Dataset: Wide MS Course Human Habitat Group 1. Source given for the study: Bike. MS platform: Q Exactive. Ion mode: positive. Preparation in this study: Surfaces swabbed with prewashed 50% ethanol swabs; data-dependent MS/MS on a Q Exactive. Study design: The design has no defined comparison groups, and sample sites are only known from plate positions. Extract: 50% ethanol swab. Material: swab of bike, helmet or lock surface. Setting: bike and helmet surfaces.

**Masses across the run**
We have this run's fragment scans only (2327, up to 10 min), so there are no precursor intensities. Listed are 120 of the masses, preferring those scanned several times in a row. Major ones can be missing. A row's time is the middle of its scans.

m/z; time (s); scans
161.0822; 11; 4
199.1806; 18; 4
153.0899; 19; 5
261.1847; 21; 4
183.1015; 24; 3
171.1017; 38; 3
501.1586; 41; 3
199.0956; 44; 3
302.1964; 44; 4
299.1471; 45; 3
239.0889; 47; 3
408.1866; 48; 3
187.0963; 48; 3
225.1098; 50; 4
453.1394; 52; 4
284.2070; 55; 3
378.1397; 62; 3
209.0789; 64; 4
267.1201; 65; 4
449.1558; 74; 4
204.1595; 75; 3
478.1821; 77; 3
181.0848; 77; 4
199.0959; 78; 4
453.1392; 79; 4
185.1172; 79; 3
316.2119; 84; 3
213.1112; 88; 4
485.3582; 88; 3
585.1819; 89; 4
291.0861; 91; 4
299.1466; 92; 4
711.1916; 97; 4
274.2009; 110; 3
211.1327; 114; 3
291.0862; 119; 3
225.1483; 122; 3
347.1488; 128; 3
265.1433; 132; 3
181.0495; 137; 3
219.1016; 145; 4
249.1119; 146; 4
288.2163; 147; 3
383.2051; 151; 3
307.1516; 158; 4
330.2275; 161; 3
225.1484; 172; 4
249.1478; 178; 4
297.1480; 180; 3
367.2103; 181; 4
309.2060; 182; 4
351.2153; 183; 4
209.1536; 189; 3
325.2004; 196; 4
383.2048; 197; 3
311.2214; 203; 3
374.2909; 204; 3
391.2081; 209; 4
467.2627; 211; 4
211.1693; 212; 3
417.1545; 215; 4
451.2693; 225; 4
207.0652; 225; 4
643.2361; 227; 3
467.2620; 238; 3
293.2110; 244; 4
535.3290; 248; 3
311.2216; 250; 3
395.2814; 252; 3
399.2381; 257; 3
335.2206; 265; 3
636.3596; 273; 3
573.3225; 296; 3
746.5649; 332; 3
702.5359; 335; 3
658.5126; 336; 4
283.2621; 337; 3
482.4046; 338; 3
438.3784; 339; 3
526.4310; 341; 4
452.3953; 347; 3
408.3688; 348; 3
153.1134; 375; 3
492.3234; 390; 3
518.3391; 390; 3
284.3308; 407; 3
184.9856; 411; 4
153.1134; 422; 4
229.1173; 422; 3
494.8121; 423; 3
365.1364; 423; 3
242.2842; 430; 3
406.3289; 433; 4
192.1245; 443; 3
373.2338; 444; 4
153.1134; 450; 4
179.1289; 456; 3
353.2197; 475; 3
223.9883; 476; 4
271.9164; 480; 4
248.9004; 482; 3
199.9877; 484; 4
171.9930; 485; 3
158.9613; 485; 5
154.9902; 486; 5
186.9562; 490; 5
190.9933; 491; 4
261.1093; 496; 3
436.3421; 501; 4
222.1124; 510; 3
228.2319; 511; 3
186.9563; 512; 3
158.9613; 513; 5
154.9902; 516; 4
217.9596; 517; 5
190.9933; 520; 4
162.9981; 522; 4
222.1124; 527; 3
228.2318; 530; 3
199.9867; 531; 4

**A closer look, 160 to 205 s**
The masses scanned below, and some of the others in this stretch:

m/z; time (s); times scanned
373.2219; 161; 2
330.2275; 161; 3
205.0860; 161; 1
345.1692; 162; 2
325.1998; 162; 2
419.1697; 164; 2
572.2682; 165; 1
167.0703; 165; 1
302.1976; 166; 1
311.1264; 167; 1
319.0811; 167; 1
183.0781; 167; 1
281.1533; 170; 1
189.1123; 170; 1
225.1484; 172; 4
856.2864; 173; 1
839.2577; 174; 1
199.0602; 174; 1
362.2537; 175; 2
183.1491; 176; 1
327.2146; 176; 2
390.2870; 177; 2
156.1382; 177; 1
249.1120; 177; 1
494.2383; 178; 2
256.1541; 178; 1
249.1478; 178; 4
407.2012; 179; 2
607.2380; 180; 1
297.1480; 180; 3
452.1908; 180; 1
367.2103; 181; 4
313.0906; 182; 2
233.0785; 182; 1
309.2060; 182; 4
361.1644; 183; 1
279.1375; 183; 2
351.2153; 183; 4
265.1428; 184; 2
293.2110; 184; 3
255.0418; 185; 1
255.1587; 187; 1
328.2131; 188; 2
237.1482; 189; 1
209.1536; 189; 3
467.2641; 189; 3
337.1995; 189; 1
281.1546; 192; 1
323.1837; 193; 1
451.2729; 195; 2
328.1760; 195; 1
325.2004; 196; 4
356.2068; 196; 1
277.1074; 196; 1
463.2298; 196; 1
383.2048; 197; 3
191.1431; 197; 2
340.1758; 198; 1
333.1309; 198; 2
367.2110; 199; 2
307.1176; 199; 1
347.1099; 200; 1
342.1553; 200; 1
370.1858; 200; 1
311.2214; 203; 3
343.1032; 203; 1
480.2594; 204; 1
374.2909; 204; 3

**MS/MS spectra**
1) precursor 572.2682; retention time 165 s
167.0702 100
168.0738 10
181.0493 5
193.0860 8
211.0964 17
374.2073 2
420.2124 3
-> Ion C27H42NO12+, likely [M+NH4]+ of C27H38O12; structure open. Likely class: Lignan glycosides.
Peak formulas, by exact mass:
- 211.0964 C11H15O4+
- 193.0860 C11H13O3+
- 181.0493 C9H9O4+
- 167.0702 C9H11O3+

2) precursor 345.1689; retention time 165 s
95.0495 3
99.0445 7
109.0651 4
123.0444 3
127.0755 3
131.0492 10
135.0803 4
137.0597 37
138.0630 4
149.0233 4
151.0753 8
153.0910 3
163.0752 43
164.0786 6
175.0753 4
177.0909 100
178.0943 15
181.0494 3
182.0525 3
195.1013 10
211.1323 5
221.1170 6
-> Ion C20H25O5+, likely [M+H]+ of C20H24O5; structure open.
Peak formulas, by exact mass:
- 221.1170 C13H17O3+
- 211.1323 C12H19O3+
- 195.1013 C11H15O3+
- 177.0909 C11H13O2+
- 175.0753 C11H11O2+
- 163.0752 C10H11O2+
- 151.0753 C9H11O2+
- 149.0233 C8H5O3+
- 137.0597 C8H9O2+
- 131.0492 C9H7O+
- 99.0445 C5H7O2+

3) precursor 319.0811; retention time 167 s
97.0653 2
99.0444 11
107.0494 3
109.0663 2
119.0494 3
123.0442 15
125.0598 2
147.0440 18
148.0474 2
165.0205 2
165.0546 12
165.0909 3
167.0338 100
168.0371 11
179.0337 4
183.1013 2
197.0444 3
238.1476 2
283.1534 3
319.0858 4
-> Ion C16H15O7+, likely [M+H]+ of C16H14O7; structure open. Likely class: Flavonoids.
Candidates for C16H14O7 [M+H]+, with the chance of each:
- 0.09 O=Cc1c(O)cc(O)c2c1OC(c1ccc(O)c(O)c1)C(O)C2
- 0.08 O=Cc1c(O)cc2c(c1O)CC(O)C(c1ccc(O)c(O)c1)O2
- 0.83 not listed
Peak formulas, by exact mass:
- 167.0338 C8H7O4+
- 165.0546 C9H9O3+
- 147.0440 C9H7O2+
- 123.0442 C7H7O2+
- 99.0444 C5H7O2+

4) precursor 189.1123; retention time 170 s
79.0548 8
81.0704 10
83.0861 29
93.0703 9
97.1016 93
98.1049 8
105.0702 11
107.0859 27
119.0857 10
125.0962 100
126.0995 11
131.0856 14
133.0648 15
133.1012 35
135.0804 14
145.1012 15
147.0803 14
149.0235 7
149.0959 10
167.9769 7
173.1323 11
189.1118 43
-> Ion C9H17O4+, likely [M+H]+ of C9H16O4; structure open.
Candidates for C9H16O4 [M+H]+, with the chance of each:
- 0.28 Azelaic acid, O=C(O)CCCCCCCC(=O)O
- 0.72 not listed
Peak formulas, by exact mass:
- 189.1118 C9H17O4+ (precursor)
- 107.0859 C8H11+
- 105.0702 C8H9+
- 97.1016 C7H13+
- 93.0703 C7H9+
- 83.0861 C6H11+
- 81.0704 C6H9+
- 79.0548 C6H7+

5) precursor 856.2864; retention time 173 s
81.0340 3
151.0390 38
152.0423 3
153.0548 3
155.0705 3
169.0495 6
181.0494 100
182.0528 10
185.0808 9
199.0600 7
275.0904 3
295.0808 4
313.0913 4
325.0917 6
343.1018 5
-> Ion C38H50NO21+, likely [M+NH4]+ of C38H46O21; structure open. Likely class: Tannins.
Candidates for C38H46O21 [M+NH4]+, with the chance of each:
- 0.11 COc1cc(C(=O)OCC2OC(Oc3cc(OC)c(OC)c(OC)c3)C(O)C(O)C2O)ccc1OC1OC(COC(=O)c2cc(OC)c(O)c(OC)c2)C(O)C(O)C1O (in silico)
- 0.89 not listed
Peak formulas, by exact mass:
- 343.1018 C15H19O9+
- 325.0917 C15H17O8+
- 295.0808 C14H15O7+
- 199.0600 C9H11O5+
- 185.0808 C9H13O4+
- 181.0494 C9H9O4+
- 169.0495 C8H9O4+
- 151.0390 C8H7O3+

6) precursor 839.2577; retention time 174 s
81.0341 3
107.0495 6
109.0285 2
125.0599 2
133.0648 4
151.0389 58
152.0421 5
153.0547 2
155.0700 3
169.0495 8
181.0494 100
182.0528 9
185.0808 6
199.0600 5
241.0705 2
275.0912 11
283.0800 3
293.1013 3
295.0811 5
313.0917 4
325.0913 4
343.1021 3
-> Comes out with scan 5, and the two masses fit one molecule, C38H46O21, as [M+NH4]+ there and [M+H]+ here. So this ion is probably C38H47O21+.
Peak formulas, by exact mass:
- 313.0917 C14H17O8+
- 295.0811 C14H15O7+
- 275.0912 C15H15O5+
- 199.0600 C9H11O5+
- 185.0808 C9H13O4+
- 181.0494 C9H9O4+
- 169.0495 C8H9O4+
- 151.0389 C8H7O3+
- 107.0495 C7H7O+

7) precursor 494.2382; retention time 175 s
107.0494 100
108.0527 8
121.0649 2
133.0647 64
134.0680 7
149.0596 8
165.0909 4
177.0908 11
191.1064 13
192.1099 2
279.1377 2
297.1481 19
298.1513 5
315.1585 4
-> Level 2: 1,7-bis(4-hydroxyphenyl)-5-[(2R,3R,4S,5S,6R)-3,4,5-trihydroxy-6-(hydroxymethyl)oxan-2-yl]oxyheptan-3-one | C25H32O9 | [M+NH4]+ | O=C(CCc1ccc(O)cc1)CC(CCc1ccc(O)cc1)OC1OC(CO)C(O)C(O)C1O A positional isomer or stereoisomer could give the same spectrum.
Peak formulas, by exact mass:
- 315.1585 C19H23O4+
- 297.1481 C19H21O3+
- 191.1064 C12H15O2+
- 177.0908 C11H13O2+
- 165.0909 C10H13O2+
- 149.0596 C9H9O2+
- 133.0647 C9H9O+
- 121.0649 C8H9O+
- 107.0494 C7H7O+

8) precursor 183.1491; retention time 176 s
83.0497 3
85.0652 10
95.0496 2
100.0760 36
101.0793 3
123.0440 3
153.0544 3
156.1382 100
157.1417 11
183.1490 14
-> The ion is C10H19N2O+.
Peak formulas, by exact mass:
- 183.1490 C10H19N2O+ (precursor)
- 156.1382 C9H18NO+
- 100.0760 C5H10NO+
- 85.0652 C5H9O+

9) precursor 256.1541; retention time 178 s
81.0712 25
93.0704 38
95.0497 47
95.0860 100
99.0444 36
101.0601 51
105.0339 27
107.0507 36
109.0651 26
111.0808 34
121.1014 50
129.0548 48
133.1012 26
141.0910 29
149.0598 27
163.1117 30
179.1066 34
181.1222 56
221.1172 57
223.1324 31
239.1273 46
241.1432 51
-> The ion is C13H22NO4+.
Peak formulas, by exact mass:
- 239.1273 C13H19O4+
- 221.1172 C13H17O3+
- 181.1222 C11H17O2+
- 179.1066 C11H15O2+
- 163.1117 C11H15O+
- 141.0910 C8H13O2+
- 133.1012 C10H13+
- 129.0548 C6H9O3+
- 111.0808 C7H11O+
- 109.0651 C7H9O+
- 105.0339 C7H5O+
- 101.0601 C5H9O2+
- 99.0444 C5H7O2+
- 95.0860 C7H11+
- 95.0497 C6H7O+
- 93.0704 C7H9+

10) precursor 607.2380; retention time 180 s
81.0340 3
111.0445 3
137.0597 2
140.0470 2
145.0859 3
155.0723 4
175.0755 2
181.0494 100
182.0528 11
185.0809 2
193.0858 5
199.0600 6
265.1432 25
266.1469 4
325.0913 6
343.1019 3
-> The ion is C30H39O13+.
Peak formulas, by exact mass:
- 325.0913 C15H17O8+
- 265.1432 C15H21O4+
- 199.0600 C9H11O5+
- 193.0858 C11H13O3+
- 181.0494 C9H9O4+

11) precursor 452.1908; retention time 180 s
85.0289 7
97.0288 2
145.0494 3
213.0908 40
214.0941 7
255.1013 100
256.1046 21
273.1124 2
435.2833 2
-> C22H30NO9+ fits the precursor's mass; [M+NH4]+ of C22H26O9. Structure not assigned.
Peak formulas, by exact mass:
- 255.1013 C16H15O3+
- 213.0908 C14H13O2+
- 85.0289 C4H5O2+

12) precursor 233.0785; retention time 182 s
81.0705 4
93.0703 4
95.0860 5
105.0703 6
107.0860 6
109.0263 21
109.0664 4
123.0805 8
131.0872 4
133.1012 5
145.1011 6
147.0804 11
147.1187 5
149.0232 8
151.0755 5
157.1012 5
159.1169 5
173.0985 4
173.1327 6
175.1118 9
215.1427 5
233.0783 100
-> Ion C11H14NaO4+, likely [M+Na]+ of C11H14O4; structure open. Likely class: Benzene and substituted derivatives. This ion alone may not settle the call.
Peak formulas, by exact mass:
- 233.0783 C11H14NaO4+ (precursor)
- 151.0755 C9H11O2+
- 149.0232 C8H5O3+
- 147.0804 C10H11O+
- 109.0263 C4H6NaO2+
- 107.0860 C8H11+
- 105.0703 C8H9+
- 95.0860 C7H11+
- 93.0703 C7H9+
- 81.0705 C6H9+

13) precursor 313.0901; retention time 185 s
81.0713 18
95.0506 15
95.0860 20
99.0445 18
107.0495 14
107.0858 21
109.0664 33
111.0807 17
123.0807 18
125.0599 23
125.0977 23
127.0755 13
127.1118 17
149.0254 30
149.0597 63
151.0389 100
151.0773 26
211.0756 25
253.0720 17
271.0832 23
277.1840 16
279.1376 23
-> Fragments with one fitting formula: 127.1118 C8H15O+, 127.0755 C7H11O2+, 125.0599 C7H9O2+, 111.0807 C7H11O+, 107.0858 C8H11+, 107.0495 C7H7O+, 99.0445 C5H7O2+, 95.0860 C7H11+.

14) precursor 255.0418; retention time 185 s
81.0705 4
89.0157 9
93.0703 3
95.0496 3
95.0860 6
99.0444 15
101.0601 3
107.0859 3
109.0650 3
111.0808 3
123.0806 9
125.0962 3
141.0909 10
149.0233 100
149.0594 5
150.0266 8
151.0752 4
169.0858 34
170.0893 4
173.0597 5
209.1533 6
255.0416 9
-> Fragments with one fitting formula: 99.0444 C5H7O2+, 95.0860 C7H11+.

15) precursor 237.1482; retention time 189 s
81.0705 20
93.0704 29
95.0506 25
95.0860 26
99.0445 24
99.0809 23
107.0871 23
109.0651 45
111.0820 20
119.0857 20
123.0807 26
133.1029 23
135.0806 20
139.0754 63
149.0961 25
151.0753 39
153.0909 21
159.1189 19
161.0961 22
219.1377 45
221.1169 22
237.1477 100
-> The ion is C14H21O3+.
Peak formulas, by exact mass:
- 237.1477 C14H21O3+ (precursor)
- 221.1169 C13H17O3+
- 219.1377 C14H19O2+
- 161.0961 C11H13O+
- 153.0909 C9H13O2+
- 151.0753 C9H11O2+
- 149.0961 C10H13O+
- 139.0754 C8H11O2+
- 119.0857 C9H11+
- 109.0651 C7H9O+
- 99.0809 C6H11O+
- 99.0445 C5H7O2+
- 95.0860 C7H11+
- 93.0704 C7H9+
- 81.0705 C6H9+

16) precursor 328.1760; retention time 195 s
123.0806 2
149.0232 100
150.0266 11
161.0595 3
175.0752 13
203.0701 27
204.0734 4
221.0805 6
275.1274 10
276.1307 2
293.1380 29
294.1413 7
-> Ion C16H26NO6+, likely [M+NH4]+ of C16H22O6; structure open. Likely class: Benzene and substituted derivatives.
Candidates for C16H22O6 [M+NH4]+, with the chance of each:
- 0.09 bis(2-hydroxy-2-methylpropyl) benzene-1,4-dicarboxylate, CC(C)(O)COC(=O)c1ccc(C(=O)OCC(C)(C)O)cc1
- 0.04 bis(3-hydroxybutan-2-yl) benzene-1,4-dicarboxylate, CC(O)C(C)OC(=O)c1ccc(C(=O)OC(C)C(C)O)cc1
- 0.03 bis(2-hydroxybutyl) benzene-1,4-dicarboxylate, CCC(O)COC(=O)c1ccc(C(=O)OCC(O)CC)cc1
- 0.84 not listed
Peak formulas, by exact mass:
- 293.1380 C16H21O5+
- 275.1274 C16H19O4+
- 175.0752 C11H11O2+
- 149.0232 C8H5O3+

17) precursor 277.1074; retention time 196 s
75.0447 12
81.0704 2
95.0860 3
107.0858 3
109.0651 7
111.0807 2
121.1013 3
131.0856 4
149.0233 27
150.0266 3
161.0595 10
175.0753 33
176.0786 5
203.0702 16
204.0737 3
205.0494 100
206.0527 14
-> Ion C15H17O5+, likely [M+H]+ of C15H16O5; structure open.
Peak formulas, by exact mass:
- 205.0494 C11H9O4+
- 203.0702 C12H11O3+
- 175.0753 C11H11O2+
- 161.0595 C10H9O2+
- 149.0233 C8H5O3+
- 131.0856 C10H11+
- 109.0651 C7H9O+
- 75.0447 C3H7O2+

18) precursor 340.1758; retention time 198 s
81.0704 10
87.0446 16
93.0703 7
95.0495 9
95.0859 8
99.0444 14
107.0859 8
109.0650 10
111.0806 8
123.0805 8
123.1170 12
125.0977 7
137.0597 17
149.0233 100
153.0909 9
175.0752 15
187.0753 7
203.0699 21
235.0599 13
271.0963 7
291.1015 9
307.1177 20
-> Best ion formula, uncertain: C17H26NO6+.
Candidates for C17H22O6 [M+NH4]+, with the chance of each:
- 0.15 2-(7-carboxy-4-methylheptoxy)carbonylbenzoic acid, CC(CCCOC(=O)c1ccccc1C(=O)O)CCCC(=O)O
- 0.04 mono(6-carboxy-2-methylheptyl) phthalate, CC(CCCC(C)C(=O)O)COC(=O)c1ccccc1C(=O)O
- 0.81 not listed
Peak formulas, by exact mass:
- 187.0753 C12H11O2+
- 175.0752 C11H11O2+
- 153.0909 C9H13O2+
- 149.0233 C8H5O3+
- 137.0597 C8H9O2+
- 123.1170 C9H15+
- 111.0806 C7H11O+
- 109.0650 C7H9O+
- 107.0859 C8H11+
- 99.0444 C5H7O2+
- 95.0859 C7H11+
- 95.0495 C6H7O+
- 93.0703 C7H9+
- 87.0446 C4H7O2+
- 81.0704 C6H9+

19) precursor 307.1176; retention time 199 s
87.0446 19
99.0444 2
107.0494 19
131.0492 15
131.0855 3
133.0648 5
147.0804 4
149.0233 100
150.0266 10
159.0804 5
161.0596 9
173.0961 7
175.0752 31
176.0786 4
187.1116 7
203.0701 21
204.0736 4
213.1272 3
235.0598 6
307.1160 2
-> Ion C16H19O6+, likely [M+H]+ of C16H18O6; structure open.
Peak formulas, by exact mass:
- 307.1160 C16H19O6+ (precursor)
- 235.0598 C12H11O5+
- 203.0701 C12H11O3+
- 187.1116 C13H15O+
- 175.0752 C11H11O2+
- 173.0961 C12H13O+
- 161.0596 C10H9O2+
- 159.0804 C11H11O+
- 149.0233 C8H5O3+
- 133.0648 C9H9O+
- 131.0492 C9H7O+
- 107.0494 C7H7O+
- 87.0446 C4H7O2+

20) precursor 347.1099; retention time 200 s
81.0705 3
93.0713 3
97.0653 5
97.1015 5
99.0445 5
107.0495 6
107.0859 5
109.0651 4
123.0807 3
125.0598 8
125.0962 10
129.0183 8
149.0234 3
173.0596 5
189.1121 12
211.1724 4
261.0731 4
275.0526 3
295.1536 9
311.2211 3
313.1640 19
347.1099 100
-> Ion C16H20NaO7+, likely [M+Na]+ of C16H20O7; structure open. This ion alone may not settle the call.
Peak formulas, by exact mass:
- 347.1099 C16H20NaO7+ (precursor)
- 275.0526 C12H12NaO6+
- 261.0731 C12H14NaO5+
- 189.1121 C9H17O4+
- 173.0596 C11H9O2+
- 149.0234 C8H5O3+
- 129.0183 C5H5O4+
- 125.0598 C7H9O2+
- 109.0651 C7H9O+
- 107.0859 C8H11+
- 107.0495 C7H7O+
- 99.0445 C5H7O2+
- 97.1015 C7H13+
- 97.0653 C6H9O+
- 81.0705 C6H9+

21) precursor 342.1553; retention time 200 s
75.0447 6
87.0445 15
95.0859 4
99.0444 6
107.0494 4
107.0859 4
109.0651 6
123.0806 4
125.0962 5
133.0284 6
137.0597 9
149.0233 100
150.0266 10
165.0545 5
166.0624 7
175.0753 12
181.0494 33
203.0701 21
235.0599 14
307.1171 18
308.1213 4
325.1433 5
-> Comes out with scan 20, and the two masses fit one molecule, C16H20O7, as [M+Na]+ there and [M+NH4]+ here. So this ion is probably C16H24NO7+.
Peak formulas, by exact mass:
- 307.1171 C16H19O6+
- 181.0494 C9H9O4+
- 175.0753 C11H11O2+
- 165.0545 C9H9O3+
- 149.0233 C8H5O3+
- 137.0597 C8H9O2+
- 133.0284 C8H5O2+
- 109.0651 C7H9O+
- 107.0859 C8H11+
- 99.0444 C5H7O2+
- 87.0445 C4H7O2+
- 75.0447 C3H7O2+

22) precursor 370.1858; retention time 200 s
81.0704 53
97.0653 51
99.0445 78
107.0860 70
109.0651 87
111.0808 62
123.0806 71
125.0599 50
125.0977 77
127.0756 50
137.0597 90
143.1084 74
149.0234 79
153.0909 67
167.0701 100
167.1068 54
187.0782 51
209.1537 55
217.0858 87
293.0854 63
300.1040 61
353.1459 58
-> Best ion formula, uncertain: C18H28NO7+.
Peak formulas, by exact mass:
- 209.1537 C13H21O2+
- 167.1068 C10H15O2+
- 167.0701 C9H11O3+
- 153.0909 C9H13O2+
- 149.0234 C8H5O3+
- 137.0597 C8H9O2+
- 127.0756 C7H11O2+
- 125.0599 C7H9O2+
- 111.0808 C7H11O+
- 109.0651 C7H9O+
- 107.0860 C8H11+
- 99.0445 C5H7O2+
- 97.0653 C6H9O+
- 81.0704 C6H9+

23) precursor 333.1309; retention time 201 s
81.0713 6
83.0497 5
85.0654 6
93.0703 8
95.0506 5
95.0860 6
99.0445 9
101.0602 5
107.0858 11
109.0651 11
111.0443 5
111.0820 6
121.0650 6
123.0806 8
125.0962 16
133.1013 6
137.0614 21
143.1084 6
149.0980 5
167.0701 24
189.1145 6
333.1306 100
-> Appears at about the same time as scan 16, and the two masses fit one molecule, C16H22O6, as [M+NH4]+ there and [M+Na]+ here. The ion is then C16H22NaO6+.
Peak formulas, by exact mass:
- 333.1306 C16H22NaO6+ (precursor)
- 167.0701 C9H11O3+
- 133.1013 C10H13+
- 121.0650 C8H9O+
- 111.0443 C6H7O2+
- 109.0651 C7H9O+
- 107.0858 C8H11+
- 101.0602 C5H9O2+
- 99.0445 C5H7O2+
- 95.0860 C7H11+
- 93.0703 C7H9+
- 85.0654 C5H9O+
- 83.0497 C5H7O+

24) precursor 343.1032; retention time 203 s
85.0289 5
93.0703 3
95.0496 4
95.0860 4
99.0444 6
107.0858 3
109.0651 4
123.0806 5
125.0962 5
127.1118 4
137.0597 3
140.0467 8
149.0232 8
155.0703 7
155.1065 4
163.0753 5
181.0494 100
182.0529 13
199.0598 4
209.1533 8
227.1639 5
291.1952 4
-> Ion C15H19O9+, likely [M+H-H2O]+ of C15H20O10; structure open. This scan alone may not settle the call.
Candidates for C15H20O10 [M+H-H2O]+, with the chance of each:
- 0.41 COc1cc(C(=O)OCC2OC(O)C(O)C(O)C2O)cc(OC)c1O
- 0.07 Benzoic acid + 1O, 2MeO, O-Hex, COc1cc(C(=O)OC2OC(CO)C(O)C(O)C2O)cc(OC)c1O
- 0.03 COc1cc(C(=O)OC2C(O)OC(CO)C(O)C2O)cc(OC)c1O
- 0.49 not listed
Peak formulas, by exact mass:
- 181.0494 C9H9O4+
- 163.0753 C10H11O2+
- 155.0703 C8H11O3+
- 149.0232 C8H5O3+
- 99.0444 C5H7O2+
- 95.0860 C7H11+
- 85.0289 C4H5O2+

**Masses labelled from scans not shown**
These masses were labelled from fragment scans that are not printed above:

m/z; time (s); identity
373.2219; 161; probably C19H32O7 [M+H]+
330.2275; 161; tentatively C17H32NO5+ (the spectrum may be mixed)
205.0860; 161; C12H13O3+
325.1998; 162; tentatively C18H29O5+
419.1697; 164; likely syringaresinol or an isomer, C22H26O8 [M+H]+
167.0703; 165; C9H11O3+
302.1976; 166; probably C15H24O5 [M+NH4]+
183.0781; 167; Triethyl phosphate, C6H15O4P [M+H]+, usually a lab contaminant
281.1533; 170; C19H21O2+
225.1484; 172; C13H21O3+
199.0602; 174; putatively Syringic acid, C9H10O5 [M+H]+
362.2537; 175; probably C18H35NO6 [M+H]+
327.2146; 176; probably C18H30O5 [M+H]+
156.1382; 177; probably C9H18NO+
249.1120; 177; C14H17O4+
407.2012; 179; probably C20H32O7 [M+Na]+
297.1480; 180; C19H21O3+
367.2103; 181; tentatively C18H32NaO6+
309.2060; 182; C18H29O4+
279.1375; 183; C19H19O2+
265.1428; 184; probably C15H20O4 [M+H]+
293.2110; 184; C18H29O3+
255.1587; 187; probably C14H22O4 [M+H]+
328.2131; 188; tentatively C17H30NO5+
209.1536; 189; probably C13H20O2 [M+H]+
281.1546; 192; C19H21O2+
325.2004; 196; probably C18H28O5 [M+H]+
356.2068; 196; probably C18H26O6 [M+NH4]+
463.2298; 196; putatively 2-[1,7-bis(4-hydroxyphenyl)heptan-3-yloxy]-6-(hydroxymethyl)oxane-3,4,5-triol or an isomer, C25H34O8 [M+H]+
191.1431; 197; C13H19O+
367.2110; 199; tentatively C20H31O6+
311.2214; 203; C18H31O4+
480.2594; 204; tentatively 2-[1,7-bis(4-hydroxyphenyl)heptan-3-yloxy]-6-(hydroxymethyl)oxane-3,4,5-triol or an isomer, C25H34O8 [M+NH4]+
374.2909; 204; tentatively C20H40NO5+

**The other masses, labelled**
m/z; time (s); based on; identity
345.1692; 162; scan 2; probably C20H24O5 [M+H]+
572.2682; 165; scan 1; probably C27H38O12 [M+NH4]+
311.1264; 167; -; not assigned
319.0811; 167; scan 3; probably C16H14O7 [M+H]+
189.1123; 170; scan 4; probably C9H16O4 [M+H]+
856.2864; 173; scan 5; probably C38H46O21 [M+NH4]+
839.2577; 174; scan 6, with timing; probably [M+H]+ of the molecule that gives 856.2864 (C38H46O21)
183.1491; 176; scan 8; C10H19N2O+
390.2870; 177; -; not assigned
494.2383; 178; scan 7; putatively 1,7-bis(4-hydroxyphenyl)-5-[(2R,3R,4S,5S,6R)-3,4,5-trihydroxy-6-(hydroxymethyl)oxan-2-yl]oxyheptan-3-one or an isomer, C25H32O9 [M+NH4]+
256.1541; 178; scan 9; C13H22NO4+
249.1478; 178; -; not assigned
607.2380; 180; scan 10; C30H39O13+
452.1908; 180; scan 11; probably C22H26O9 [M+NH4]+
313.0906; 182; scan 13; not assigned
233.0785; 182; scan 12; probably C11H14O4 [M+Na]+
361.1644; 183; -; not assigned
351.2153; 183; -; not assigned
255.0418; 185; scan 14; not assigned
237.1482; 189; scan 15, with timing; probably [M+H-H2O]+ of the molecule that gives 255.1587 (C14H22O4)
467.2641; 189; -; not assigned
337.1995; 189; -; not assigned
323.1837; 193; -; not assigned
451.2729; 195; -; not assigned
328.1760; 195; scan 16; probably C16H22O6 [M+NH4]+
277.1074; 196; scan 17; probably C15H16O5 [M+H]+
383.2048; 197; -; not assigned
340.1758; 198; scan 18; tentatively C17H26NO6+
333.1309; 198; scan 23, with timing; probably [M+Na]+ of the molecule that gives 328.1760 (C16H22O6)
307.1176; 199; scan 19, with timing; probably [M+H-H2O]+ of the molecule that gives 342.1553 (C16H20O7)
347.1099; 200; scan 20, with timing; probably [M+Na]+ of the molecule that gives 342.1553 (C16H20O7)
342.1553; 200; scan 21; probably C16H20O7 [M+NH4]+
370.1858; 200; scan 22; tentatively C18H28NO7+
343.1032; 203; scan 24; probably C15H20O10 [M+H-H2O]+

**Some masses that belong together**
- At 173 s, 2 masses probably come from one molecule, C38H46O21: 856.2864 [M+NH4]+ and 839.2577 [M+H]+.
- At 187 s, 2 masses probably come from one molecule, C14H22O4: 255.1587 [M+H]+ and 237.1482 [M+H-H2O]+.
- At 195 s, 2 masses probably come from one molecule, C16H22O6: 328.1760 [M+NH4]+ and 333.1309 [M+Na]+.
- At 200 s, 3 masses probably come from one molecule, C16H20O7: 342.1553 [M+NH4]+, 347.1099 [M+Na]+ and 307.1176 [M+H-H2O]+.